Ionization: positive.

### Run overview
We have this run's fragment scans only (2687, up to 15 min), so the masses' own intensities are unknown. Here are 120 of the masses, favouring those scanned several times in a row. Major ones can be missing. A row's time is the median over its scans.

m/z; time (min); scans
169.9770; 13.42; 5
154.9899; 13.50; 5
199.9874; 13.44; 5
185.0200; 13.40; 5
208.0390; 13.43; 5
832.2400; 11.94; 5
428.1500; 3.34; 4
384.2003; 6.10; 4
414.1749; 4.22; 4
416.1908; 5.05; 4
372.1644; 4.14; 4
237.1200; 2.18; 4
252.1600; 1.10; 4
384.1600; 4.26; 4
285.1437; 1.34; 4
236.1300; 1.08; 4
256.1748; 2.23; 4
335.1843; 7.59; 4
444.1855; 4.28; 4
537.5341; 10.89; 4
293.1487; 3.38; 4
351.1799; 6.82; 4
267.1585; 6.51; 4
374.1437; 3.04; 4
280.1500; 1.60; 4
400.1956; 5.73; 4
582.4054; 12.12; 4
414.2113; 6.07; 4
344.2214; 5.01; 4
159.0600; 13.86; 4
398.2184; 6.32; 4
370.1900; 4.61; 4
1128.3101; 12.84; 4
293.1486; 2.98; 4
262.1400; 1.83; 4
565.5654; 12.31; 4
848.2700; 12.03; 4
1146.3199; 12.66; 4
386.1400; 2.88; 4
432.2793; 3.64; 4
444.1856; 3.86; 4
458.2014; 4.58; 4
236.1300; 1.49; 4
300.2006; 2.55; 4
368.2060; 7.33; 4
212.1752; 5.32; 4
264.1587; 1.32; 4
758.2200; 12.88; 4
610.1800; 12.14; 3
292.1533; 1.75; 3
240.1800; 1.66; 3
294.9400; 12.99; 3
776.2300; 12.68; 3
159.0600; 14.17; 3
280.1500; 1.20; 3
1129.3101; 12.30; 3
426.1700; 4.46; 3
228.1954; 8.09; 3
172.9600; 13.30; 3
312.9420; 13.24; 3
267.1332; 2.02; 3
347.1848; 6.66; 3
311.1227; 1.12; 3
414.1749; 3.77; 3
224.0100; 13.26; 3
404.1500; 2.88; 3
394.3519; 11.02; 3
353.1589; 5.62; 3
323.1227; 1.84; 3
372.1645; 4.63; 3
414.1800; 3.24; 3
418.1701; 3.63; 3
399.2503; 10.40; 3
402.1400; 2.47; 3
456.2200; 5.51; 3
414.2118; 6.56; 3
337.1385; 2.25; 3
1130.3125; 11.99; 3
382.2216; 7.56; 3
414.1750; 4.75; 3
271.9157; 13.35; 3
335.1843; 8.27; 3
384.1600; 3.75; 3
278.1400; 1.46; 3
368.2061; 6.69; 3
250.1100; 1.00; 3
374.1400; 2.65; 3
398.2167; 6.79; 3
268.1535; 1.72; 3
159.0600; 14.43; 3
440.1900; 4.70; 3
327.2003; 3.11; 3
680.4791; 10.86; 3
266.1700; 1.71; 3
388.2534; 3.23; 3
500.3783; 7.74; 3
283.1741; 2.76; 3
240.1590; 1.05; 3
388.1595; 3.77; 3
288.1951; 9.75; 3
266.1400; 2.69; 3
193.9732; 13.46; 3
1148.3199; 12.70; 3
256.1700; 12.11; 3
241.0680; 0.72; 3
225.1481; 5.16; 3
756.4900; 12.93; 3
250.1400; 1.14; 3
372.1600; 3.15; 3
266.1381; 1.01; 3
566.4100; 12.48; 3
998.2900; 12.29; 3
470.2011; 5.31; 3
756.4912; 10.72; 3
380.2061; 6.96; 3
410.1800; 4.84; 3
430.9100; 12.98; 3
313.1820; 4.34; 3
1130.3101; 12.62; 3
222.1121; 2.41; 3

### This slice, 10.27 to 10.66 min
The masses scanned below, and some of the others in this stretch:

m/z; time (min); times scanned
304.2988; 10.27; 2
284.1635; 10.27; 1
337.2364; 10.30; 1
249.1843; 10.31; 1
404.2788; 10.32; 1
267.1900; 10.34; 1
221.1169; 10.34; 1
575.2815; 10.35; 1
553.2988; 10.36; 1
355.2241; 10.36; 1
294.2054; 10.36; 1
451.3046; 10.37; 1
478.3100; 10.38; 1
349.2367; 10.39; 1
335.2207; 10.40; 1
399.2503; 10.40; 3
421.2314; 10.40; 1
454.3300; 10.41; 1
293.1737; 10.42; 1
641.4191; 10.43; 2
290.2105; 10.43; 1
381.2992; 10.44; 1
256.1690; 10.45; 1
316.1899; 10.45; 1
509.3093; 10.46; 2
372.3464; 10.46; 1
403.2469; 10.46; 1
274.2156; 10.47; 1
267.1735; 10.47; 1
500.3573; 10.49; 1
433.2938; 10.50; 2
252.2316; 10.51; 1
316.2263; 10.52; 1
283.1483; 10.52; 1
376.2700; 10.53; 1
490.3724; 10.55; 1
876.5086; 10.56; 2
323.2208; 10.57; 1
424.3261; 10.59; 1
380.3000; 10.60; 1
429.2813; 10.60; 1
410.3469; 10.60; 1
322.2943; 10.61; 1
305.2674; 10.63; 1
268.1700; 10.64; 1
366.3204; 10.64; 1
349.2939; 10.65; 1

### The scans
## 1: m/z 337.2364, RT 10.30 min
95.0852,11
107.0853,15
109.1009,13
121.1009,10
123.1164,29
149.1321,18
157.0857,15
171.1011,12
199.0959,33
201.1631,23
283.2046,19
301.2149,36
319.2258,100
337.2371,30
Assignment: Ion formula C20H33O4+; adduct and structure open.
Assigned peaks: 95.0852 C7H11+; 107.0853 C8H11+; 109.1009 C8H13+; 123.1164 C9H15+; 149.1321 C11H17+ (C9H16O4 lost); 157.0857 C8H13O3+ (C12H20O lost); 171.1011 C9H15O3+ (C11H18O lost); 199.0959 C10H15O4+ (C10H18 lost); 201.1631 C15H21+ (C5H12O4 lost); 283.2046 C20H27O+ (3 H2O lost); 301.2149 C20H29O2+ (2 H2O lost); 319.2258 C20H31O3+ (H2O lost); 337.2371 precursor

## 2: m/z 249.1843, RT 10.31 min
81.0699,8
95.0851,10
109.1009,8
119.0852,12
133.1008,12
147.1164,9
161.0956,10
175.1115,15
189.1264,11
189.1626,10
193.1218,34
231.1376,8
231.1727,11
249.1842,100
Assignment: Ion formula C16H25O2+; adduct and structure open.
Assigned peaks: 81.0699 C6H9+ (C10H16O2 lost); 95.0851 C7H11+ (C9H14O2 lost); 109.1009 C8H13+ (C8H12O2 lost); 119.0852 C9H11+ (C7H14O2 lost); 147.1164 C11H15+ (C5H10O2 lost); 161.0956 C11H13O+ (C5H12O lost); 175.1115 C12H15O+ (C4H10O lost); 189.1264 C13H17O+ (C3H8O lost); 189.1626 C14H21+ (C2H4O2 lost); 193.1218 C12H17O2+ (C4H8 lost); 231.1727 C16H23O+ (H2O lost); 249.1842 precursor

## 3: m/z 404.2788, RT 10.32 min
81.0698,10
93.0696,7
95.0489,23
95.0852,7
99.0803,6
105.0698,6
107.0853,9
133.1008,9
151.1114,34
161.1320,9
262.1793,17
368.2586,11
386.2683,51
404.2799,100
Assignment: Ion formula C24H38NO4+; adduct and structure open.
Assigned peaks: 81.0698 C6H9+; 93.0696 C7H9+; 95.0489 C6H7O+; 95.0852 C7H11+; 99.0803 C6H11O+; 105.0698 C8H9+; 107.0853 C8H11+; 151.1114 C10H15O+; 161.1320 C12H17+; 262.1793 C16H24NO2+ (C8H14O2 lost); 368.2586 C24H34NO2+ (2 H2O lost); 386.2683 C24H36NO3+ (H2O lost); 404.2799 precursor

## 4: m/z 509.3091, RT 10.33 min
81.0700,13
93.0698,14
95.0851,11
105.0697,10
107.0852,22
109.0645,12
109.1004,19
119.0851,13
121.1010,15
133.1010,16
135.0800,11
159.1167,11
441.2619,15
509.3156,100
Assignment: Tentative formulas, best first: C28H45O8+, score 0.83. Under C28H45O8+: assigned product ions: 441.2619 C27H37O5+, 159.1167 C12H15+, 135.0800 C9H11O+, 119.0851 C9H11+, 109.1004 C8H13+, 109.0645 C7H9O+, 107.0852 C8H11+, 105.0697 C8H9+, 95.0851 C7H11+, 93.0698 C7H9+, 81.0700 C6H9+. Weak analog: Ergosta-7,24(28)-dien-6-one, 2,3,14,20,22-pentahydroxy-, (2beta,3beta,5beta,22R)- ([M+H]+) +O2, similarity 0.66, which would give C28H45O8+.

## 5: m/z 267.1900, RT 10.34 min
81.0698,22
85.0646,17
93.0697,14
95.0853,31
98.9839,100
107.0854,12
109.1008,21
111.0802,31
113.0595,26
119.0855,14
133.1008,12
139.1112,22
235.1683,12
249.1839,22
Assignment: Fragments with one fitting formula: 119.0855 C9H11+, 109.1008 C8H13+, 107.0854 C8H11+, 95.0853 C7H11+, 93.0697 C7H9+, 81.0698 C6H9+.

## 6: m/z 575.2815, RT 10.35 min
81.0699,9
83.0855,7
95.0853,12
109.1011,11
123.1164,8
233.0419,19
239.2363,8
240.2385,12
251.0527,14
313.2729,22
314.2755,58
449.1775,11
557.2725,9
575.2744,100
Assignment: Fragments with one fitting formula: 123.1164 C9H15+, 109.1011 C8H13+, 95.0853 C7H11+, 83.0855 C6H11+, 81.0699 C6H9+.

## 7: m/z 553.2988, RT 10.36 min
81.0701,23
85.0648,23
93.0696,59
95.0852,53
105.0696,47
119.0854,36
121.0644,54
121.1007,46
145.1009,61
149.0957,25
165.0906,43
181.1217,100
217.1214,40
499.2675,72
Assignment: Best ion formula, uncertain: C29H45O10+.
Assigned peaks: 81.0701 C6H9+; 85.0648 C5H9O+; 93.0696 C7H9+; 95.0852 C7H11+; 105.0696 C8H9+; 119.0854 C9H11+; 121.0644 C8H9O+; 149.0957 C10H13O+; 165.0906 C10H13O2+; 181.1217 C11H17O2+; 217.1214 C14H17O2+; 499.2675 C29H39O7+ (3 H2O lost)

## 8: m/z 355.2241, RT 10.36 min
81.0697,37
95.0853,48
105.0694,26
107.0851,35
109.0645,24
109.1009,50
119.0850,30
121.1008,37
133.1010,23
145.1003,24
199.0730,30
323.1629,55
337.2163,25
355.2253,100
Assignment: C16H36O6P+; most likely C16H35O6P as [M+H]+. No structure assigned. A better scan would help confirm this.
Ranked candidates for C16H35O6P [M+H]+: CCCCOCCOP(=O)(OCCCC)OCCOCCCC (in silico) 0.17; other 0.83
Assigned peaks: 81.0697 C6H9+; 95.0853 C7H11+; 105.0694 C8H9+; 107.0851 C8H11+; 109.0645 C7H9O+; 109.1009 C8H13+; 119.0850 C9H11+; 199.0730 C6H16O5P+ (C10H20O lost); 355.2253 precursor

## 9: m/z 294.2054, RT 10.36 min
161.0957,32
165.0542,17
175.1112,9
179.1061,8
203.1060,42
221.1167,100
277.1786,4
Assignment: Ion formula C17H28NO3+; adduct and structure open. Class: Benzene and substituted derivatives.
Assigned peaks: 161.0957 C11H13O+ (C6H15NO2 lost); 165.0542 C9H9O3+ (C8H19N lost); 175.1112 C12H15O+ (C5H13NO2 lost); 179.1061 C11H15O2+ (C6H13NO lost); 221.1167 C13H17O3+ (C4H11N lost); 277.1786 C17H25O3+ (NH3 lost)

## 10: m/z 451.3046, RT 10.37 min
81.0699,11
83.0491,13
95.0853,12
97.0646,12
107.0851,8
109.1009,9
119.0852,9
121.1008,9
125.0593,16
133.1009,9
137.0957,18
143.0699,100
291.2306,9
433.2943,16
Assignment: Ion formula C26H43O6+; adduct and structure open.
Assigned peaks: 81.0699 C6H9+; 83.0491 C5H7O+; 95.0853 C7H11+; 97.0646 C6H9O+; 107.0851 C8H11+; 109.1009 C8H13+; 119.0852 C9H11+; 125.0593 C7H9O2+; 137.0957 C9H13O+; 143.0699 C7H11O3+; 291.2306 C19H31O2+ (C7H12O4 lost); 433.2943 C26H41O5+ (H2O lost)

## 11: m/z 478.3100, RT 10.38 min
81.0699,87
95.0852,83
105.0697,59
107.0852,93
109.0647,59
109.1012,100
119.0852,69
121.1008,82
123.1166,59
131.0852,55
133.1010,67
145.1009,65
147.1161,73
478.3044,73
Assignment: Fragments with one fitting formula: 147.1161 C11H15+, 131.0852 C10H11+, 123.1166 C9H15+, 119.0852 C9H11+, 109.1012 C8H13+, 109.0647 C7H9O+, 107.0852 C8H11+, 105.0697 C8H9+, 95.0852 C7H11+, 81.0699 C6H9+. Tentative formulas, best first: C34H40NO+, score 0.45.

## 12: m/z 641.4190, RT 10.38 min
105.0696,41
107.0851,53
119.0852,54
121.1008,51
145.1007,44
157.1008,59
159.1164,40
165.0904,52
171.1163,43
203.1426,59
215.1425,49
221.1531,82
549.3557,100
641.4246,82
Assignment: Tentative formulas, best first: C42H57O5+, score 0.75. Top candidate: [M+H]+ of C42H56O5. Under C42H57O5+: assigned ions: 549.3557 C35H49O5+, 221.1531 C14H21O2+, 215.1425 C15H19O+, 203.1426 C14H19O+, 171.1163 C13H15+, 165.0904 C10H13O2+, 159.1164 C12H15+, 157.1008 C12H13+, 119.0852 C9H11+, 107.0851 C8H11+, 105.0696 C8H9+.

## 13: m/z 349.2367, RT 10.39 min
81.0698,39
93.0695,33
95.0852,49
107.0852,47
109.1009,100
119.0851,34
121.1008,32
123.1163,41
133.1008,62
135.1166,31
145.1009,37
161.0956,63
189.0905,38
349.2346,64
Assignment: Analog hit: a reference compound | CC(=O)OCC(=CC(=O)O)CCC1=C(C)CC(=O)C2C(C)(C)CCCC12C | [M+H]+ | delta -27.9949 | -CO. Likely C21H32O4, observed as [M+H]+. The scaffold is a hypothesis.
Assigned peaks: 81.0698 C6H9+; 93.0695 C7H9+; 95.0852 C7H11+; 107.0852 C8H11+; 109.1009 C8H13+; 119.0851 C9H11+; 123.1163 C9H15+; 135.1166 C10H15+; 161.0956 C11H13O+ (C10H20O3 lost); 189.0905 C12H13O2+ (C9H20O2 lost); 349.2346 precursor

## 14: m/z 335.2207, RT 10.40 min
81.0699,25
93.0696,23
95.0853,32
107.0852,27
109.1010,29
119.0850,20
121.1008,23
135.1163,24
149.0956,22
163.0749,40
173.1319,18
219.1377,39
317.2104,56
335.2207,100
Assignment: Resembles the [M+H-2H2O]+ spectrum of FA 18:2;O3 (m/z 293.2111); the precursor differs by +C2H2O. Ion formula C20H31O4+. The formula is firmer than the structure.
Assigned peaks: 81.0699 C6H9+; 93.0696 C7H9+; 95.0853 C7H11+; 107.0852 C8H11+; 109.1010 C8H13+; 119.0850 C9H11+; 135.1163 C10H15+; 149.0956 C10H13O+ (C10H18O3 lost); 163.0749 C10H11O2+ (C10H20O2 lost); 173.1319 C13H17+ (C7H14O4 lost); 317.2104 C20H29O3+ (H2O lost); 335.2207 precursor

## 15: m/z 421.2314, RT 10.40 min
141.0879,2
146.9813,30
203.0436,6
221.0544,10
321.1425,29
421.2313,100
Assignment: C18H39NaO7P+; most likely C18H39O7P as [M+Na]+. No structure assigned. Class: Organic phosphoric acids and derivatives.
Ranked candidates for C18H39O7P [M+Na]+: Tri(butoxyethyl)phosphate, CCCCOCCOP(=O)(OCCOCCCC)OCCOCCCC 0.17; other 0.83
Assigned peaks: 141.0879 C6H14NaO2+; 146.9813 C2H5NaO4P+; 203.0436 C6H13NaO4P+; 221.0544 C6H15NaO5P+; 321.1425 C12H27NaO6P+ (C6H12O lost); 421.2313 precursor

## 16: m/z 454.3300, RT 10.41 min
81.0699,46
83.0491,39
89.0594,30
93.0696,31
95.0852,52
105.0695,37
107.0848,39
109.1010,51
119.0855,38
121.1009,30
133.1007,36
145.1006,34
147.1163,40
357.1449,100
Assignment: Best ion formula, uncertain: C29H44NO3+.
Assigned peaks: 81.0699 C6H9+; 83.0491 C5H7O+; 93.0696 C7H9+; 95.0852 C7H11+; 105.0695 C8H9+; 107.0848 C8H11+; 109.1010 C8H13+; 119.0855 C9H11+; 147.1163 C11H15+

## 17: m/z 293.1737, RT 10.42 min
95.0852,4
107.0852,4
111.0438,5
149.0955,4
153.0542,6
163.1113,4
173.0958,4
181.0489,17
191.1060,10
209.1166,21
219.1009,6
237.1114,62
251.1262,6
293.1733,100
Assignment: C17H25O4+; most likely C17H24O4 as [M+H]+. No structure assigned.
Assigned peaks: 95.0852 C7H11+ (C10H14O4 lost); 107.0852 C8H11+ (C9H14O4 lost); 111.0438 C6H7O2+ (C11H18O2 lost); 149.0955 C10H13O+ (C7H12O3 lost); 153.0542 C8H9O3+ (C9H16O lost); 163.1113 C11H15O+ (C6H10O3 lost); 173.0958 C12H13O+ (C5H12O3 lost); 181.0489 C9H9O4+ (C8H16 lost); 191.1060 C12H15O2+ (C5H10O2 lost); 209.1166 C12H17O3+ (C5H8O lost); 219.1009 C13H15O3+ (C4H10O lost); 237.1114 C13H17O4+ (C4H8 lost); 251.1262 C14H19O4+ (C3H6 lost); 293.1733 precursor

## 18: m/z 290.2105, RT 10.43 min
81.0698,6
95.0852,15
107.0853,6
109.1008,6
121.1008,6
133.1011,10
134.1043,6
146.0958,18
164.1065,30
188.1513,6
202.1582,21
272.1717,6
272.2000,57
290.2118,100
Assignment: C18H28NO2+; most likely C18H27NO2 as [M+H]+. No structure assigned.
Ranked candidates for C18H27NO2 [M+H]+: Alifedrine, CC(NCCC(=O)C1CCCCC1)C(O)c1ccccc1 0.10; other 0.90
Assigned peaks: 81.0698 C6H9+; 95.0852 C7H11+ (C11H17NO2 lost); 107.0853 C8H11+ (C10H17NO2 lost); 109.1008 C8H13+ (C10H15NO2 lost); 146.0958 C10H12N+ (C8H16O2 lost); 164.1065 C10H14NO+ (C8H14O lost); 202.1582 C14H20N+ (C4H8O2 lost); 272.2000 C18H26NO+ (H2O lost); 290.2118 precursor

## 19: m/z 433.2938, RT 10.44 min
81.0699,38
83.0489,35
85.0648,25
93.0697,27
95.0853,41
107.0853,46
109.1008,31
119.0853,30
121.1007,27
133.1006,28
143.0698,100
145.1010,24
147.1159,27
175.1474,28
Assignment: Ion formula C26H41O5+; adduct and structure open.
Assigned peaks: 81.0699 C6H9+; 83.0489 C5H7O+; 85.0648 C5H9O+; 93.0697 C7H9+; 95.0853 C7H11+; 107.0853 C8H11+; 109.1008 C8H13+; 119.0853 C9H11+; 143.0698 C7H11O3+; 147.1159 C11H15+; 175.1474 C13H19+

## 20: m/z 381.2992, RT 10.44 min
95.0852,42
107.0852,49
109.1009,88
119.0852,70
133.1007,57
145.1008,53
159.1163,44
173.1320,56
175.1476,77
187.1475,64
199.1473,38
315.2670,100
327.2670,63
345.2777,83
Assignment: Ion formula C23H41O4+; adduct and structure open.
Assigned peaks: 95.0852 C7H11+; 107.0852 C8H11+; 109.1009 C8H13+; 119.0852 C9H11+; 159.1163 C12H15+; 173.1320 C13H17+; 175.1476 C13H19+; 187.1475 C14H19+; 199.1473 C15H19+; 315.2670 C22H35O+; 327.2670 C23H35O+ (3 H2O lost); 345.2777 C23H37O2+ (2 H2O lost)

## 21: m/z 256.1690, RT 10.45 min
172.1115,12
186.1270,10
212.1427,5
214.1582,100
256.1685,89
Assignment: Ion formula C17H22NO+; adduct and structure open.
Assigned peaks: 172.1115 C12H14N+ (C5H8O lost); 186.1270 C13H16N+ (C4H6O lost); 212.1427 C15H18N+ (C2H4O lost); 214.1582 C15H20N+ (C2H2O lost); 256.1685 precursor

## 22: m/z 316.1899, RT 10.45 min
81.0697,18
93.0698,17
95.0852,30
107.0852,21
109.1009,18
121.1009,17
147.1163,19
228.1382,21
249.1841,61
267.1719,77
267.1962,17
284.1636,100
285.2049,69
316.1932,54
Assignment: Neutral losses: CH4O to 284.1636. Fragments with one fitting formula: 147.1163 C11H15+, 109.1009 C8H13+, 107.0852 C8H11+, 95.0852 C7H11+, 93.0698 C7H9+, 81.0697 C6H9+.

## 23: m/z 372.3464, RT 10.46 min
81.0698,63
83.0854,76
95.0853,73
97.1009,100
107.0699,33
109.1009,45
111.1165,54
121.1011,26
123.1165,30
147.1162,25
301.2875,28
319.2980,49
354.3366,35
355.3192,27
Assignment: Ion formula C22H46NO3+; adduct and structure open.
Assigned peaks: 81.0698 C6H9+; 83.0854 C6H11+; 95.0853 C7H11+; 97.1009 C7H13+; 107.0699 C4H11O3+; 109.1009 C8H13+; 111.1165 C8H15+; 123.1165 C9H15+; 147.1162 C11H15+; 301.2875 C22H37+; 319.2980 C22H39O+ (2 H2O + NH3 lost); 354.3366 C22H44NO2+ (H2O lost); 355.3192 C22H43O3+ (NH3 lost)

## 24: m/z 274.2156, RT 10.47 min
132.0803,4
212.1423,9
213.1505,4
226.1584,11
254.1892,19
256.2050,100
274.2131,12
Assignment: Best ion formula, uncertain: C18H28NO+.
Assigned peaks: 132.0803 C9H10N+ (C9H18O lost); 212.1423 C15H18N+; 226.1584 C16H20N+; 256.2050 C18H26N+ (H2O lost); 274.2131 precursor

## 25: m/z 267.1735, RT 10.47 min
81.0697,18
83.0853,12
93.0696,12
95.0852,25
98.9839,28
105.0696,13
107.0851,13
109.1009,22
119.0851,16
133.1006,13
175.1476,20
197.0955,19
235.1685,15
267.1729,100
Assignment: Best ion formula, uncertain: C19H23O+. A better scan would help confirm this.
Assigned peaks: 81.0697 C6H9+ (C13H14O lost); 83.0853 C6H11+ (C13H12O lost); 93.0696 C7H9+ (C12H14O lost); 95.0852 C7H11+ (C12H12O lost); 105.0696 C8H9+ (C11H14O lost); 107.0851 C8H11+ (C11H12O lost); 109.1009 C8H13+ (C11H10O lost); 119.0851 C9H11+ (C10H12O lost); 175.1476 C13H19+ (C6H4O lost); 197.0955 C14H13O+ (C5H10 lost); 267.1729 precursor

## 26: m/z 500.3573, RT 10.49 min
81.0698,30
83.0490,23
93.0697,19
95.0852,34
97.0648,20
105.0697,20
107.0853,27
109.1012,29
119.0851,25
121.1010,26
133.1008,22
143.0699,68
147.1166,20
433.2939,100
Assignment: C27H50NO7+; most likely C27H46O7 as [M+NH4]+. No structure assigned.
Assigned peaks: 81.0698 C6H9+; 83.0490 C5H7O+; 93.0697 C7H9+; 95.0852 C7H11+; 97.0648 C6H9O+; 105.0697 C8H9+; 107.0853 C8H11+; 109.1012 C8H13+; 119.0851 C9H11+; 143.0699 C7H11O3+; 147.1166 C11H15+; 433.2939 C26H41O5+

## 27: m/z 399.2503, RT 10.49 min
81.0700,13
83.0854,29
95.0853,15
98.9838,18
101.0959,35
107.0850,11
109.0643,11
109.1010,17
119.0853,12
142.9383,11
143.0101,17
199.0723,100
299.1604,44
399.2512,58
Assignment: Appears at about the same time as scan 15, and together they fit one molecule, C18H39O7P, as [M+Na]+ there and [M+H]+ here. Likely Tri(butoxyethyl)phosphate, CCCCOCCOP(=O)(OCCOCCCC)OCCOCCCC (C18H39O7P, [M+H]+). A better scan would help confirm this.
Ranked candidates for C18H39O7P [M+H]+: Tri(butoxyethyl)phosphate, CCCCOCCOP(=O)(OCCOCCCC)OCCOCCCC 0.73; tris(6-hydroxyhexyl) phosphate, O=P(OCCCCCCO)(OCCCCCCO)OCCCCCCO 0.05; other 0.22
Assigned peaks: 81.0700 C6H9+; 83.0854 C6H11+; 95.0853 C7H11+; 98.9838 H4O4P+; 101.0959 C6H13O+ (*CCOCCCC); 107.0850 C8H11+; 109.0643 C7H9O+; 109.1010 C8H13+; 119.0853 C9H11+; 143.0101 C2H8O5P+; 199.0723 C6H16O5P+; 299.1604 C12H28O6P+ (*OP(=O)(OCCOCCCC)OCCOCCCC); 399.2512 precursor

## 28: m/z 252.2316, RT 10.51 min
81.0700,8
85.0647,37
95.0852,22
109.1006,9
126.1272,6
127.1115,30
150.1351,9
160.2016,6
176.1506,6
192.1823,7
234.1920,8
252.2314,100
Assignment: Best ion formula, uncertain: C16H30NO+.
Assigned peaks: 81.0700 C6H9+ (C10H21NO lost); 85.0647 C5H9O+ (C11H21N lost); 95.0852 C7H11+ (C9H19NO lost); 109.1006 C8H13+ (C8H17NO lost); 126.1272 C8H16N+ (C8H14O lost); 127.1115 C8H15O+ (C8H15N lost); 252.2314 precursor

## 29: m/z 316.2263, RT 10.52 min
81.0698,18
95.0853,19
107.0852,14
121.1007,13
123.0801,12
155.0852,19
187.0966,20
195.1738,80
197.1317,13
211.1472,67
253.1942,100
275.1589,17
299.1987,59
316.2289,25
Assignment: C20H30NO2+; most likely C20H26O2 as [M+NH4]+. No structure assigned.
Ranked candidates for C20H26O2 [M+NH4]+: CC(C)c1ccc2c(c1)CC1OC(=O)C3(C)CCCC2(C)C13 0.15; CC(C)c1ccc2c(c1)C1CC3C(C)(C)CCCC23C(=O)O1 (in silico) 0.03; other 0.82
Assigned peaks: 81.0698 C6H9+; 95.0853 C7H11+; 107.0852 C8H11+; 123.0801 C8H11O+ (C12H19NO lost); 155.0852 C12H11+ (C8H19NO2 lost); 195.1738 C13H23O+ (C7H7NO lost); 197.1317 C15H17+ (C5H13NO2 lost); 211.1472 C16H19+ (C4H11NO2 lost); 253.1942 C19H25+ (CH5NO2 lost); 299.1987 C20H27O2+ (NH3 lost); 316.2289 precursor

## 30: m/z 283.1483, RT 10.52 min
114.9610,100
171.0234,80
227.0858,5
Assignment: C12H28O3PS+; most likely C12H27O3PS as [M+H]+. No structure assigned.
Ranked candidates for C12H27O3PS [M+H]+: CCCCOP(=S)(OCCCC)OCCCC 0.12; 1-[butoxy(butylsulfanyl)phosphoryl]oxybutane, CCCCOP(=O)(OCCCC)SCCCC 0.10; CC(C)COP(=O)(OCC(C)C)SCC(C)C 0.05; other 0.73
Assigned peaks: 114.9610 H4O3PS+ (C12H24 lost); 171.0234 C4H12O3PS+ (C8H16 lost); 227.0858 C8H20O3PS+ (C4H8 lost)

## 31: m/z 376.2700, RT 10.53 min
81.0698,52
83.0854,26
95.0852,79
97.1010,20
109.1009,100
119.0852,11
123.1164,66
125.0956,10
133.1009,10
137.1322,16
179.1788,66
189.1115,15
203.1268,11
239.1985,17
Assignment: C19H38NO6+; most likely C19H34O6 as [M+NH4]+. No structure assigned.
Assigned peaks: 81.0698 C6H9+; 83.0854 C6H11+; 95.0852 C7H11+; 97.1010 C7H13+; 109.1009 C8H13+; 119.0852 C9H11+; 123.1164 C9H15+; 125.0956 C8H13O+; 137.1322 C10H17+; 179.1788 C13H23+ (C6H15NO6 lost); 189.1115 C9H17O4+ (C10H21NO2 lost); 203.1268 C10H19O4+ (C9H19NO2 lost)

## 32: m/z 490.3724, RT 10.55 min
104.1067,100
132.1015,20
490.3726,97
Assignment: Tentatively LDGCC 16:0, CCCCCCCCCCCCCCCC(=O)OCC(O)COC(OCC[N+](C)(C)C)C(=O)[O-] or a related isomer (C26H51NO7, [M+H]+).
Assigned peaks: 104.1067 C5H14NO+; 132.1015 C6H14NO2+; 490.3726 precursor

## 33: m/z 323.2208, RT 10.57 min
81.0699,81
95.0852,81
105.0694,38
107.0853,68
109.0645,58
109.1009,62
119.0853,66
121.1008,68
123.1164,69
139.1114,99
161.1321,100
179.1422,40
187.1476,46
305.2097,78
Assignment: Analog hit: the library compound | CC1=C(CCC(C)CC(=O)O)C2(C)CCCC(C)(C)C2C(=O)C1 | [M+H]+ | delta +1.9793 | +O -CH2. Ion C19H31O4+, neutral C19H30O4. The scaffold is a hypothesis.
Assigned peaks: 81.0699 C6H9+; 95.0852 C7H11+; 105.0694 C8H9+; 107.0853 C8H11+; 109.0645 C7H9O+; 109.1009 C8H13+; 119.0853 C9H11+; 123.1164 C9H15+; 139.1114 C9H15O+ (C10H16O3 lost); 161.1321 C12H17+ (C7H14O4 lost); 179.1422 C12H19O+ (C7H12O3 lost); 187.1476 C14H19+ (C5H12O4 lost); 305.2097 C19H29O3+ (H2O lost)

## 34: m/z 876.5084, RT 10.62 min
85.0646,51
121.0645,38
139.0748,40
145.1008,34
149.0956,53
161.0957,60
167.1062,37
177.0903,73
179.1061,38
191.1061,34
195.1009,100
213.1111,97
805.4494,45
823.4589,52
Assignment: Tentatively CC1=CC(C)CC2(C)CCC(O2)C23CCC(C)(CC(O2)C2OC(C)(CC2=O)C2OC4(CCCC(O4)C(C)C(=O)OC4CC(C5(O)OCCC(C)C5O)OC4C=C1)CCC2O)O3 or a related isomer (C47H70O14, [M+NH4]+).
Assigned peaks: 85.0646 C5H9O+; 121.0645 C8H9O+; 139.0748 C8H11O2+; 149.0956 C10H13O+; 161.0957 C11H13O+; 167.1062 C10H15O2+; 177.0903 C11H13O2+; 179.1061 C11H15O2+; 191.1061 C12H15O2+; 195.1009 C11H15O3+; 213.1111 C11H17O4+; 805.4494 C47H65O11+; 823.4589 C47H67O12+ (2 H2O + NH3 lost)

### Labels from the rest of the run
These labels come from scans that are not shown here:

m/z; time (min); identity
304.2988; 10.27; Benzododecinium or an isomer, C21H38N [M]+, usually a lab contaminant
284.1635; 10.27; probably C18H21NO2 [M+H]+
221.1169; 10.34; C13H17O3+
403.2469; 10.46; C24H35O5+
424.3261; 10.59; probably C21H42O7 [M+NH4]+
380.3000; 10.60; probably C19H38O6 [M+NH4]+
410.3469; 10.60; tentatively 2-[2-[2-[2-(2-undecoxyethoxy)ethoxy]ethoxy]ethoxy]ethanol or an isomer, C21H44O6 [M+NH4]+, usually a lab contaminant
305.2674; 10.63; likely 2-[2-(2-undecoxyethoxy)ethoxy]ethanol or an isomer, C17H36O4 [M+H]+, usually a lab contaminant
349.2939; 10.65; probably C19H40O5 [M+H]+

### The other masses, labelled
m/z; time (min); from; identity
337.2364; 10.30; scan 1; C20H33O4+
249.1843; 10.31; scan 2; C16H25O2+
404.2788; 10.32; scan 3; C24H38NO4+
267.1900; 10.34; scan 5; unassigned
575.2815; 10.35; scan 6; unassigned
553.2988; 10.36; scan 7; tentatively C29H45O10+
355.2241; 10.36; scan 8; probably C16H35O6P [M+H]+
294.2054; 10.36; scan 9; C17H28NO3+
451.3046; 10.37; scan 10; C26H43O6+
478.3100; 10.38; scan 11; unassigned
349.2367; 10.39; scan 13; probably C21H32O4 [M+H]+
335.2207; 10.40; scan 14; C20H31O4+
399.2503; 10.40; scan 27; likely Tri(butoxyethyl)phosphate, C18H39O7P [M+H]+, usually a lab contaminant
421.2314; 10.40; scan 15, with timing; probably [M+Na]+ of the molecule that gives 399.2503 (likely Tri(butoxyethyl)phosphate), usually a lab contaminant
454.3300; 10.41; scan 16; tentatively C29H44NO3+
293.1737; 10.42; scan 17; probably C17H24O4 [M+H]+
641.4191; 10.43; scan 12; unassigned
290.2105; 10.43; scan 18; probably C18H27NO2 [M+H]+
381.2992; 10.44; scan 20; C23H41O4+
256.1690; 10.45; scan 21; C17H22NO+
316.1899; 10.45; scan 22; unassigned
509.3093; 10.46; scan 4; unassigned
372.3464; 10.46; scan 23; C22H46NO3+
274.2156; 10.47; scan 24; tentatively C18H28NO+
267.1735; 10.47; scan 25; tentatively C19H23O+
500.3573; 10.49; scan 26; probably C27H46O7 [M+NH4]+
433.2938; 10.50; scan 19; C26H41O5+
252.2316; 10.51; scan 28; tentatively C16H30NO+
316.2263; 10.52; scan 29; probably C20H26O2 [M+NH4]+
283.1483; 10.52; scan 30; probably C12H27O3PS [M+H]+
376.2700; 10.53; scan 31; probably C19H34O6 [M+NH4]+
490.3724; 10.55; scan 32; tentatively LDGCC 16:0 or an isomer, C26H51NO7 [M+H]+
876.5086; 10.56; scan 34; tentatively CC1=CC(C)CC2(C)CCC(O2)C23CCC(C)(CC(O2)C2OC(C)(CC2=O)C2OC4(CCCC(O4)C(C)C(=O)OC4CC(C5(O)OCCC(C)C5O)OC4C=C1)CCC2O)O3 or an isomer, C47H70O14 [M+NH4]+
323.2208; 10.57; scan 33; probably C19H30O4 [M+H]+
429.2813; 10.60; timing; probably [M+Na]+ of the molecule that gives 424.3261 (C21H42O7)
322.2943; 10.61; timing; probably [M+NH4]+ of the molecule that gives 305.2674 (likely 2-[2-(2-undecoxyethoxy)ethoxy]ethanol or an isomer), usually a lab contaminant
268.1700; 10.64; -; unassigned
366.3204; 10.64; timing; probably [M+NH4]+ of the molecule that gives 349.2939 (C19H40O5)

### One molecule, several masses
- At 10.40 min, 2 masses probably come from one molecule, likely Tri(butoxyethyl)phosphate (C18H39O7P), usually a lab contaminant: 399.2503 [M+H]+ and 421.2314 [M+Na]+.
- At 10.59 min, 2 masses probably come from one molecule, C21H42O7: 424.3261 [M+NH4]+ and 429.2813 [M+Na]+.
- At 10.63 min, 2 masses probably come from one molecule, likely 2-[2-(2-undecoxyethoxy)ethoxy]ethanol or an isomer (C17H36O4), usually a lab contaminant: 305.2674 [M+H]+ and 322.2943 [M+NH4]+.
- At 10.65 min, 2 masses probably come from one molecule, C19H40O5: 349.2939 [M+H]+ and 366.3204 [M+NH4]+.